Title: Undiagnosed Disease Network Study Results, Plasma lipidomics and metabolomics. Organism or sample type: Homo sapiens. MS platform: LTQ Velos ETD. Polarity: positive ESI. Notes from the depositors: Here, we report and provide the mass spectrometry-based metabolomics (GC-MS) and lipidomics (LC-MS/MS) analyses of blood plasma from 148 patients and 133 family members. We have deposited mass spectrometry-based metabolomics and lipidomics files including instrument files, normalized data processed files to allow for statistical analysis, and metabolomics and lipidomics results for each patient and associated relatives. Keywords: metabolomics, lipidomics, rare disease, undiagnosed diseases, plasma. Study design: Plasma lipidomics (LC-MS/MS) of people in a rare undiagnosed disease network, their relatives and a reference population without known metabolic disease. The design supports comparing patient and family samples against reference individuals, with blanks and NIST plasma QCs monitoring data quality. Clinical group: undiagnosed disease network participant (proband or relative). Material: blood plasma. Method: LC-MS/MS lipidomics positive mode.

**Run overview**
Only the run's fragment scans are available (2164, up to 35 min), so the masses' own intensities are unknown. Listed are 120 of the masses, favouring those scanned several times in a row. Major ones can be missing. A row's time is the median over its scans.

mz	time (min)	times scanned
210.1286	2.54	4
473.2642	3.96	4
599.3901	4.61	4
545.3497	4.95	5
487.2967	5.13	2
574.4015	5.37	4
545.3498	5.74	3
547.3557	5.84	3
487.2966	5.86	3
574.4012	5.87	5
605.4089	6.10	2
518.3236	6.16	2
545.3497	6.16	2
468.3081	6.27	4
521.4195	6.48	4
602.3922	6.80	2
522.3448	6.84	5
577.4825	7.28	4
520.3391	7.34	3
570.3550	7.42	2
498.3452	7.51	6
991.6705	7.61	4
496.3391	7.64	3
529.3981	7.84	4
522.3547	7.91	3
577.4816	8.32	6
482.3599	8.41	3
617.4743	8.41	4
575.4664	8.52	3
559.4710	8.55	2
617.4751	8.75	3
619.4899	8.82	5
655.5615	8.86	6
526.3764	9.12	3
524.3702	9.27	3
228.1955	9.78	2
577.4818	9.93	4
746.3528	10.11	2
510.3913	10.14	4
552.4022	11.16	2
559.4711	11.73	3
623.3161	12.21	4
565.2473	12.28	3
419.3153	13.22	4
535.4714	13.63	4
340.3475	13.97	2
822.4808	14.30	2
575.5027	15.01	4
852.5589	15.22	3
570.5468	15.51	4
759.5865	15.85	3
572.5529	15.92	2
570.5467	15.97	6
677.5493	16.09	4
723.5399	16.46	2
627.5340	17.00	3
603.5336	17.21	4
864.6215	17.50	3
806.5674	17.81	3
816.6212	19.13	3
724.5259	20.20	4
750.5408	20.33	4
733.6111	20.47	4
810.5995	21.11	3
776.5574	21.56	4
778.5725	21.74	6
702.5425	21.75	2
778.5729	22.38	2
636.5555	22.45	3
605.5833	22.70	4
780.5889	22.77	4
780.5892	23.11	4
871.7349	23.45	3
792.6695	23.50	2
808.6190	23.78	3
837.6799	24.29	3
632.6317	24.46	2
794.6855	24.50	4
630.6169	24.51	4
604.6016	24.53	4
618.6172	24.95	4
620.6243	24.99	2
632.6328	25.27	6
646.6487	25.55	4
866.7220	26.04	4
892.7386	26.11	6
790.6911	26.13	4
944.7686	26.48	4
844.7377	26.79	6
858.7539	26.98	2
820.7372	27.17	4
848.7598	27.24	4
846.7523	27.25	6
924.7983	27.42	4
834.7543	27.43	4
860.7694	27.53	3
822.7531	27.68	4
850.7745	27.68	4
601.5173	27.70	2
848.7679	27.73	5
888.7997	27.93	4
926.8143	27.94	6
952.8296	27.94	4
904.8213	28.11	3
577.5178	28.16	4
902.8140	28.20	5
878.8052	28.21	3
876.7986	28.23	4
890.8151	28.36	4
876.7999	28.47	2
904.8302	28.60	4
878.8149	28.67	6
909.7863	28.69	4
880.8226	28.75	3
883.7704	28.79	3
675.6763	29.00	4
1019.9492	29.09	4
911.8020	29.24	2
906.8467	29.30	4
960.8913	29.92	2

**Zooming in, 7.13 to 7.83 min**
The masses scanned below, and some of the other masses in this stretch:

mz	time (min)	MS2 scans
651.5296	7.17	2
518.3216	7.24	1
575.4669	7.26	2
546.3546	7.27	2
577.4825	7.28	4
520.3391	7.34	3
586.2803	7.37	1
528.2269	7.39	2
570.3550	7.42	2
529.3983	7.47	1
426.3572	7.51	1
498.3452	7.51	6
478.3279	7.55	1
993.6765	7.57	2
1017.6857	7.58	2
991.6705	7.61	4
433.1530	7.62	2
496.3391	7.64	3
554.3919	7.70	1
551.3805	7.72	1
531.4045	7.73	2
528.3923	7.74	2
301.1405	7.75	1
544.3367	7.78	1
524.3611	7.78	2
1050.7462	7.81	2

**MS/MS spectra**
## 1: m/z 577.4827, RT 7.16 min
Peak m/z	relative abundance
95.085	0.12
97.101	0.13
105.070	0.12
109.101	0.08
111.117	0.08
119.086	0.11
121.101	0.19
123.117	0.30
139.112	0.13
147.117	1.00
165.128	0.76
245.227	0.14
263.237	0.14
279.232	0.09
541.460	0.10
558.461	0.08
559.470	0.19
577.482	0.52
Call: Tentative composition C36H65O5+. A better scan would help confirm this.
Peak formulas, by exact mass:
95.085 C7H11+
97.101 C7H13+
105.070 C8H9+
109.101 C8H13+
111.117 C8H15+
119.086 C9H11+
121.101 C9H13+
123.117 C9H15+
139.112 C9H15O+
147.117 C11H15+
165.128 C11H17O+
245.227 C18H29+
263.237 C18H31O+
279.232 C18H31O2+
541.460 C36H61O3+ loss of 2 H2O
559.470 C36H63O4+ loss of H2O
577.482 C36H65O5+ (precursor)

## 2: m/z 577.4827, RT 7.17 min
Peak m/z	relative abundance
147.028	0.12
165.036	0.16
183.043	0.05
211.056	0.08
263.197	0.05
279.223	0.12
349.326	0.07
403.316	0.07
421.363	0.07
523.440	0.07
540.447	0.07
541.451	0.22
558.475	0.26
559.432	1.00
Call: Tentative composition C36H65O5+. A better scan would help confirm this. Much of the strong signal is not assigned to this ion.

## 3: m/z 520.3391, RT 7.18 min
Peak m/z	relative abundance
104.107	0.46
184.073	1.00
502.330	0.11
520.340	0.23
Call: Fragments are those of a lysophosphatidylcholine. Mass fits LPC 18:2, C26H50NO7P, as [M+H]+.
Peak formulas, by exact mass:
104.107 C5H14NO+
184.073 C5H15NO4P+
502.330 C26H49NO6P+ loss of H2O
520.340 C26H51NO7P+ (precursor)

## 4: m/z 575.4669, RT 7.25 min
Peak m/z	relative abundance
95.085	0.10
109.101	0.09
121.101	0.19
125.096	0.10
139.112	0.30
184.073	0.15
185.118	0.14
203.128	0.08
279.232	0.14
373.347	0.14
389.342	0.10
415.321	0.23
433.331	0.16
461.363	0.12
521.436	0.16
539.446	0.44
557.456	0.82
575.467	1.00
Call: Tentative composition C36H63O5+.
Peak formulas, by exact mass:
95.085 C7H11+
109.101 C8H13+
121.101 C9H13+
125.096 C8H13O+
139.112 C9H15O+
185.118 C10H17O3+
203.128 C10H19O4+
279.232 C18H31O2+
373.347 C26H45O+
389.342 C26H45O2+
415.321 C27H43O3+
433.331 C27H45O4+
461.363 C29H49O4+
521.436 C36H57O2+ loss of 3 H2O
539.446 C36H59O3+ loss of 2 H2O
557.456 C36H61O4+ loss of H2O
575.467 C36H63O5+ (precursor)

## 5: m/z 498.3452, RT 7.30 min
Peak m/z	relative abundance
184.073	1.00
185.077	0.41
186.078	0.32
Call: Tentative composition C24H51NO7P+. What was isolated is the M+2 isotope of that ion.

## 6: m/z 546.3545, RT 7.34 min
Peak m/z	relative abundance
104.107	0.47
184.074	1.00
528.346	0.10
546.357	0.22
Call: [M+H]+ of LPC 20:3, C28H52NO7P (rule-based lipid annotation).
Peak formulas, by exact mass:
104.107 C5H14NO+
184.074 C5H15NO4P+
528.346 C28H51NO6P+ loss of H2O
546.357 C28H53NO7P+ (precursor)

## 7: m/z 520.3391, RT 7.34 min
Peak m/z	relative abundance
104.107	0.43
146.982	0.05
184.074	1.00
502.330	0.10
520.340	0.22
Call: Likely formula C26H50NO7P ([M+H]+, ion C26H51NO7P+).
Peak formulas, by exact mass:
104.107 C5H14NO+
184.074 C5H15NO4P+
502.330 C26H49NO6P+ loss of H2O
520.340 C26H51NO7P+ (precursor)

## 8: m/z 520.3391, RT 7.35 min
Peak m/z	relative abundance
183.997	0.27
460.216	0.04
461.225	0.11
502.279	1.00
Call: Ion formula C26H51NO7P+; adduct and structure open. A better scan would help confirm this. Much of the strong signal is not assigned to this ion.

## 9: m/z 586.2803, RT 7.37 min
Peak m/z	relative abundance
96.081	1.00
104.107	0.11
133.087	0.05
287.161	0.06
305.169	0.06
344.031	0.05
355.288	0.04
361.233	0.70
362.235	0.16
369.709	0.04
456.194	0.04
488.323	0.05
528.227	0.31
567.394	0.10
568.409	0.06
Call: Small ions: 104.107 C5H14NO+, 96.081 C6H10N+. Formula: undetermined. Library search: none.

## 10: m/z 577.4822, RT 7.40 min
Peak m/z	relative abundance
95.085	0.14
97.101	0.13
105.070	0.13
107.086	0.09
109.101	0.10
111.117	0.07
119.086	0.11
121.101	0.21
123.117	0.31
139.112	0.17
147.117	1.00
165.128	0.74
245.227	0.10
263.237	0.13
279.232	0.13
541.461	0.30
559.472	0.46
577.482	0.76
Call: Tentative composition C36H65O5+. A better scan would help confirm this.
Peak formulas, by exact mass:
95.085 C7H11+
97.101 C7H13+
105.070 C8H9+
107.086 C8H11+
109.101 C8H13+
111.117 C8H15+
119.086 C9H11+
121.101 C9H13+
123.117 C9H15+
139.112 C9H15O+
147.117 C11H15+
165.128 C11H17O+
245.227 C18H29+
263.237 C18H31O+
279.232 C18H31O2+
541.461 C36H61O3+ loss of 2 H2O
559.472 C36H63O4+ loss of H2O
577.482 C36H65O5+ (precursor)

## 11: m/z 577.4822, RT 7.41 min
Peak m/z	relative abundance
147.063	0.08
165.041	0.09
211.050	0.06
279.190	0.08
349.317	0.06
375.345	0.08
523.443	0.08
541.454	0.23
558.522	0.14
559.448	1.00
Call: Tentative composition C36H65O5+. A better scan would help confirm this. Much of the strong signal is not assigned to this ion.

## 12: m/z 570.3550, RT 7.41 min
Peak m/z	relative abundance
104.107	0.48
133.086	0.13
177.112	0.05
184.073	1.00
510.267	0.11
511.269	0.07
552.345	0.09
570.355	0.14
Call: LPC 22:5, C30H52NO7P, [M+H]+; lysophosphatidylcholine by its class-specific fragments.
Peak formulas, by exact mass:
104.107 C5H14NO+
184.073 C5H15NO4P+
552.345 C30H51NO6P+ loss of H2O
570.355 C30H53NO7P+ (precursor)

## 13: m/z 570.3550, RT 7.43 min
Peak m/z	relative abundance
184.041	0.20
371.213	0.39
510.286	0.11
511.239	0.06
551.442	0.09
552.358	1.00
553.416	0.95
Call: Ion formula C30H53NO7P+; adduct and structure open. A better scan would help confirm this. Much of the strong signal is not assigned to this ion.

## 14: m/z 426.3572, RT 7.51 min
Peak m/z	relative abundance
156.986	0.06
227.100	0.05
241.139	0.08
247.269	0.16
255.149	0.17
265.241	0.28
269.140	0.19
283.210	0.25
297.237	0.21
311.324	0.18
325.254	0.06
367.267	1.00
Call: Tentative composition C25H48NO4+. A better scan would help confirm this. Much of the strong signal is not assigned to this ion.

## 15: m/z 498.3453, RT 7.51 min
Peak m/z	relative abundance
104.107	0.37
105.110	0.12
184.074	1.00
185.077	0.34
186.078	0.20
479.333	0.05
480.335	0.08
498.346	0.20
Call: Ion formula C24H51NO7P+; adduct and structure open. What was isolated is the M+2 isotope of that ion.

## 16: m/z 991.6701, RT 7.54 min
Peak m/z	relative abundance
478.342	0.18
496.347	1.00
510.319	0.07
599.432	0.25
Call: Ion formula C48H101N2O14P2+; adduct and structure open. A better scan would help confirm this.
Peak formulas, by exact mass:
510.319 C24H49NO8P+
599.432 C29H65N2O6P2+

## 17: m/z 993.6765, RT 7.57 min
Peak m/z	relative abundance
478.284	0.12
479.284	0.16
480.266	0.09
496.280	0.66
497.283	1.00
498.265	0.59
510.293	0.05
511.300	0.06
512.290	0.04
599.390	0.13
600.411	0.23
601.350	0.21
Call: Tentative composition C48H101N2O14P2+. What was isolated is the M+2 isotope of that ion.

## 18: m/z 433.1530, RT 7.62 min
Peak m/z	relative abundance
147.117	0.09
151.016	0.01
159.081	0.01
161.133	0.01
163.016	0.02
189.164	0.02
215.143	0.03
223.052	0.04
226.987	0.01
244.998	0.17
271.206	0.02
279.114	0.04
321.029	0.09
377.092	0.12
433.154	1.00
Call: Neutral losses: C4H8 to 377.092. Small ions: 161.133 C12H17+, 147.117 C11H15+. Candidate ion formulas, none certain: C24H27NaO4P+, score 0.29. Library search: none.

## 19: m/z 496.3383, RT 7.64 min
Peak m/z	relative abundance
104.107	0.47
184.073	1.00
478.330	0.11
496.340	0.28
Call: Fragments are those of a lysophosphatidylcholine. Mass fits LPC 16:0, C24H50NO7P, as [M+H]+. Branching and the place of the chain on the backbone are not determined.
Peak formulas, by exact mass:
104.107 C5H14NO+
184.073 C5H15NO4P+
478.330 C24H49NO6P+ loss of H2O
496.340 C24H51NO7P+ (precursor)

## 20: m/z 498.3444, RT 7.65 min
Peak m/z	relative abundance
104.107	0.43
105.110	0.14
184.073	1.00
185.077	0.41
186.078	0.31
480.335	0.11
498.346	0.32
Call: Neutral losses: H2O to 480.335. Small ions: 104.107 C5H14NO+. Often a marker: 104.107 (choline); isomers are possible. Formula: undetermined. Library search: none.

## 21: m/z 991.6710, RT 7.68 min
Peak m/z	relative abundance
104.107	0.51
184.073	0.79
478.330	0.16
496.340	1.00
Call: Comes out with scan 19, and together they fit one molecule, C24H50NO7P, as [M+H]+ there and [2M+H]+ here. That would make the ion C48H101N2O14P2+.
Peak formulas, by exact mass:
104.107 C5H14NO+
184.073 C5H15NO4P+
478.330 C24H49NO6P+
496.340 C24H51NO7P+

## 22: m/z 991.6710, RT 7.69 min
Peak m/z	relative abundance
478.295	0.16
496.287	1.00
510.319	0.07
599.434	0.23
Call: Comes out with scan 19, and the two masses fit one molecule, C24H50NO7P, as [M+H]+ there and [2M+H]+ here. The ion is then C48H101N2O14P2+.
Peak formulas, by exact mass:
478.295 C30H40NO4+
510.319 C24H49NO8P+

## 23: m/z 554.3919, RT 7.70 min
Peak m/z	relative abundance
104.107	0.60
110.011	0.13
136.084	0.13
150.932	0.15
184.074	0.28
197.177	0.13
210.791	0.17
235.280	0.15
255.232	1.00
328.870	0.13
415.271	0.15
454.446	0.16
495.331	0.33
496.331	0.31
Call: Tentative composition C26H57N3O7P+. A better scan would help confirm this.
Peak formulas, by exact mass:
104.107 C5H14NO+
110.011 C4H2N2O2+•
184.074 C5H15NO4P+
255.232 C16H31O2+

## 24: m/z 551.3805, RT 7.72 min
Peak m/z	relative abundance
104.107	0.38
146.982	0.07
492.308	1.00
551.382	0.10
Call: Neutral losses: C3H9N to 492.308. Small ions: 104.107 C5H14NO+. Often a marker: 104.107 (choline); isomers are possible. Formula: undetermined. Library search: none.

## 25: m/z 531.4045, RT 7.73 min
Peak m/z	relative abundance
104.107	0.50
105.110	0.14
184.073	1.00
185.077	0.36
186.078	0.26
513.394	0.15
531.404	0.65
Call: Neutral losses: H2O to 513.394. Small ions: 104.107 C5H14NO+. Often a marker: 104.107 (choline); isomers are possible. Formula: undetermined. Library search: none.

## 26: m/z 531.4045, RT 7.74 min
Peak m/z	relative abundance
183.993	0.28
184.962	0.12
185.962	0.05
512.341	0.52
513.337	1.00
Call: Tentative composition C33H55O5+. A better scan would help confirm this. Much of the strong signal is not assigned to this ion.

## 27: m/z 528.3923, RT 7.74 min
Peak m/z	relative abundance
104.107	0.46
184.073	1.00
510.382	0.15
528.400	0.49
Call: Neutral losses: H2O to 510.382. Small ions: 104.107 C5H14NO+. Often a marker: 104.107 (choline); isomers are possible. Formula: undetermined. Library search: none.

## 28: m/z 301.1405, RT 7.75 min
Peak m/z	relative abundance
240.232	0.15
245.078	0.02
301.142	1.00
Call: Tentative composition C16H22NaO4+.

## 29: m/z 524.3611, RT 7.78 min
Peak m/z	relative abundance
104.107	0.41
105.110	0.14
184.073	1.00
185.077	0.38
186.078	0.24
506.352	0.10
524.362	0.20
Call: Ion formula C26H53NO7P+; adduct and structure open. What was isolated is the M+2 isotope of that ion.

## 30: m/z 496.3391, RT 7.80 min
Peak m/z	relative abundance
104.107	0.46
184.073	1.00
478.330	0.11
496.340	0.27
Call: [M+H]+ of LPC 16:0, C24H50NO7P (rule-based lipid annotation). The spectrum gives chain length, not branching or attachment site.
Peak formulas, by exact mass:
104.107 C5H14NO+
184.073 C5H15NO4P+
478.330 C24H49NO6P+ loss of H2O
496.340 C24H51NO7P+ (precursor)

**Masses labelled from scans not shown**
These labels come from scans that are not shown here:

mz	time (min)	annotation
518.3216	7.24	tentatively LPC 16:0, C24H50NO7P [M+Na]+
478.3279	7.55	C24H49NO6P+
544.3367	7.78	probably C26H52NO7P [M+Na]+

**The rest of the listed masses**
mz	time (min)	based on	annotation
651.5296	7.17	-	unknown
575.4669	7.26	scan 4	tentatively C36H63O5+
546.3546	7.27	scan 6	LPC 20:3, C28H52NO7P [M+H]+
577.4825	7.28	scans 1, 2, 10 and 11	tentatively C36H65O5+
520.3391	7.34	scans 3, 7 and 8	LPC 18:2, C26H50NO7P [M+H]+
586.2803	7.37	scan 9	unknown
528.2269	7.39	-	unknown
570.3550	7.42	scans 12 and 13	LPC 22:5, C30H52NO7P [M+H]+
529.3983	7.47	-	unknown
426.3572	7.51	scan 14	tentatively C25H48NO4+ (the spectrum may be mixed)
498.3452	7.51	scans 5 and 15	perhaps an isotope peak of C24H51NO7P+
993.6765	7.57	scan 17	perhaps an isotope peak of C48H101N2O14P2+
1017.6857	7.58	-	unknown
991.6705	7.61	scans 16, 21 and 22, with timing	probably [2M+H]+ of the molecule that gives 496.3391 (LPC 16:0)
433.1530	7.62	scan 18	unknown
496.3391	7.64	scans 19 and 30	LPC 16:0, C24H50NO7P [M+H]+
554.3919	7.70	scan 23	tentatively C26H57N3O7P+
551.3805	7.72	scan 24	unknown
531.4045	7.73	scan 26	tentatively C33H55O5+ (the spectrum may be mixed)
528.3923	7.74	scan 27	unknown
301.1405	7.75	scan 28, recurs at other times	tentatively C16H22NaO4+ (perhaps background, or a peak's tail)
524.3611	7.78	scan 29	perhaps an isotope peak of C26H53NO7P+
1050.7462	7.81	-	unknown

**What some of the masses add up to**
- At 7.64 min, 2 masses probably come from one molecule, LPC 16:0 (C24H50NO7P): 496.3391 [M+H]+ and 991.6705 [2M+H]+.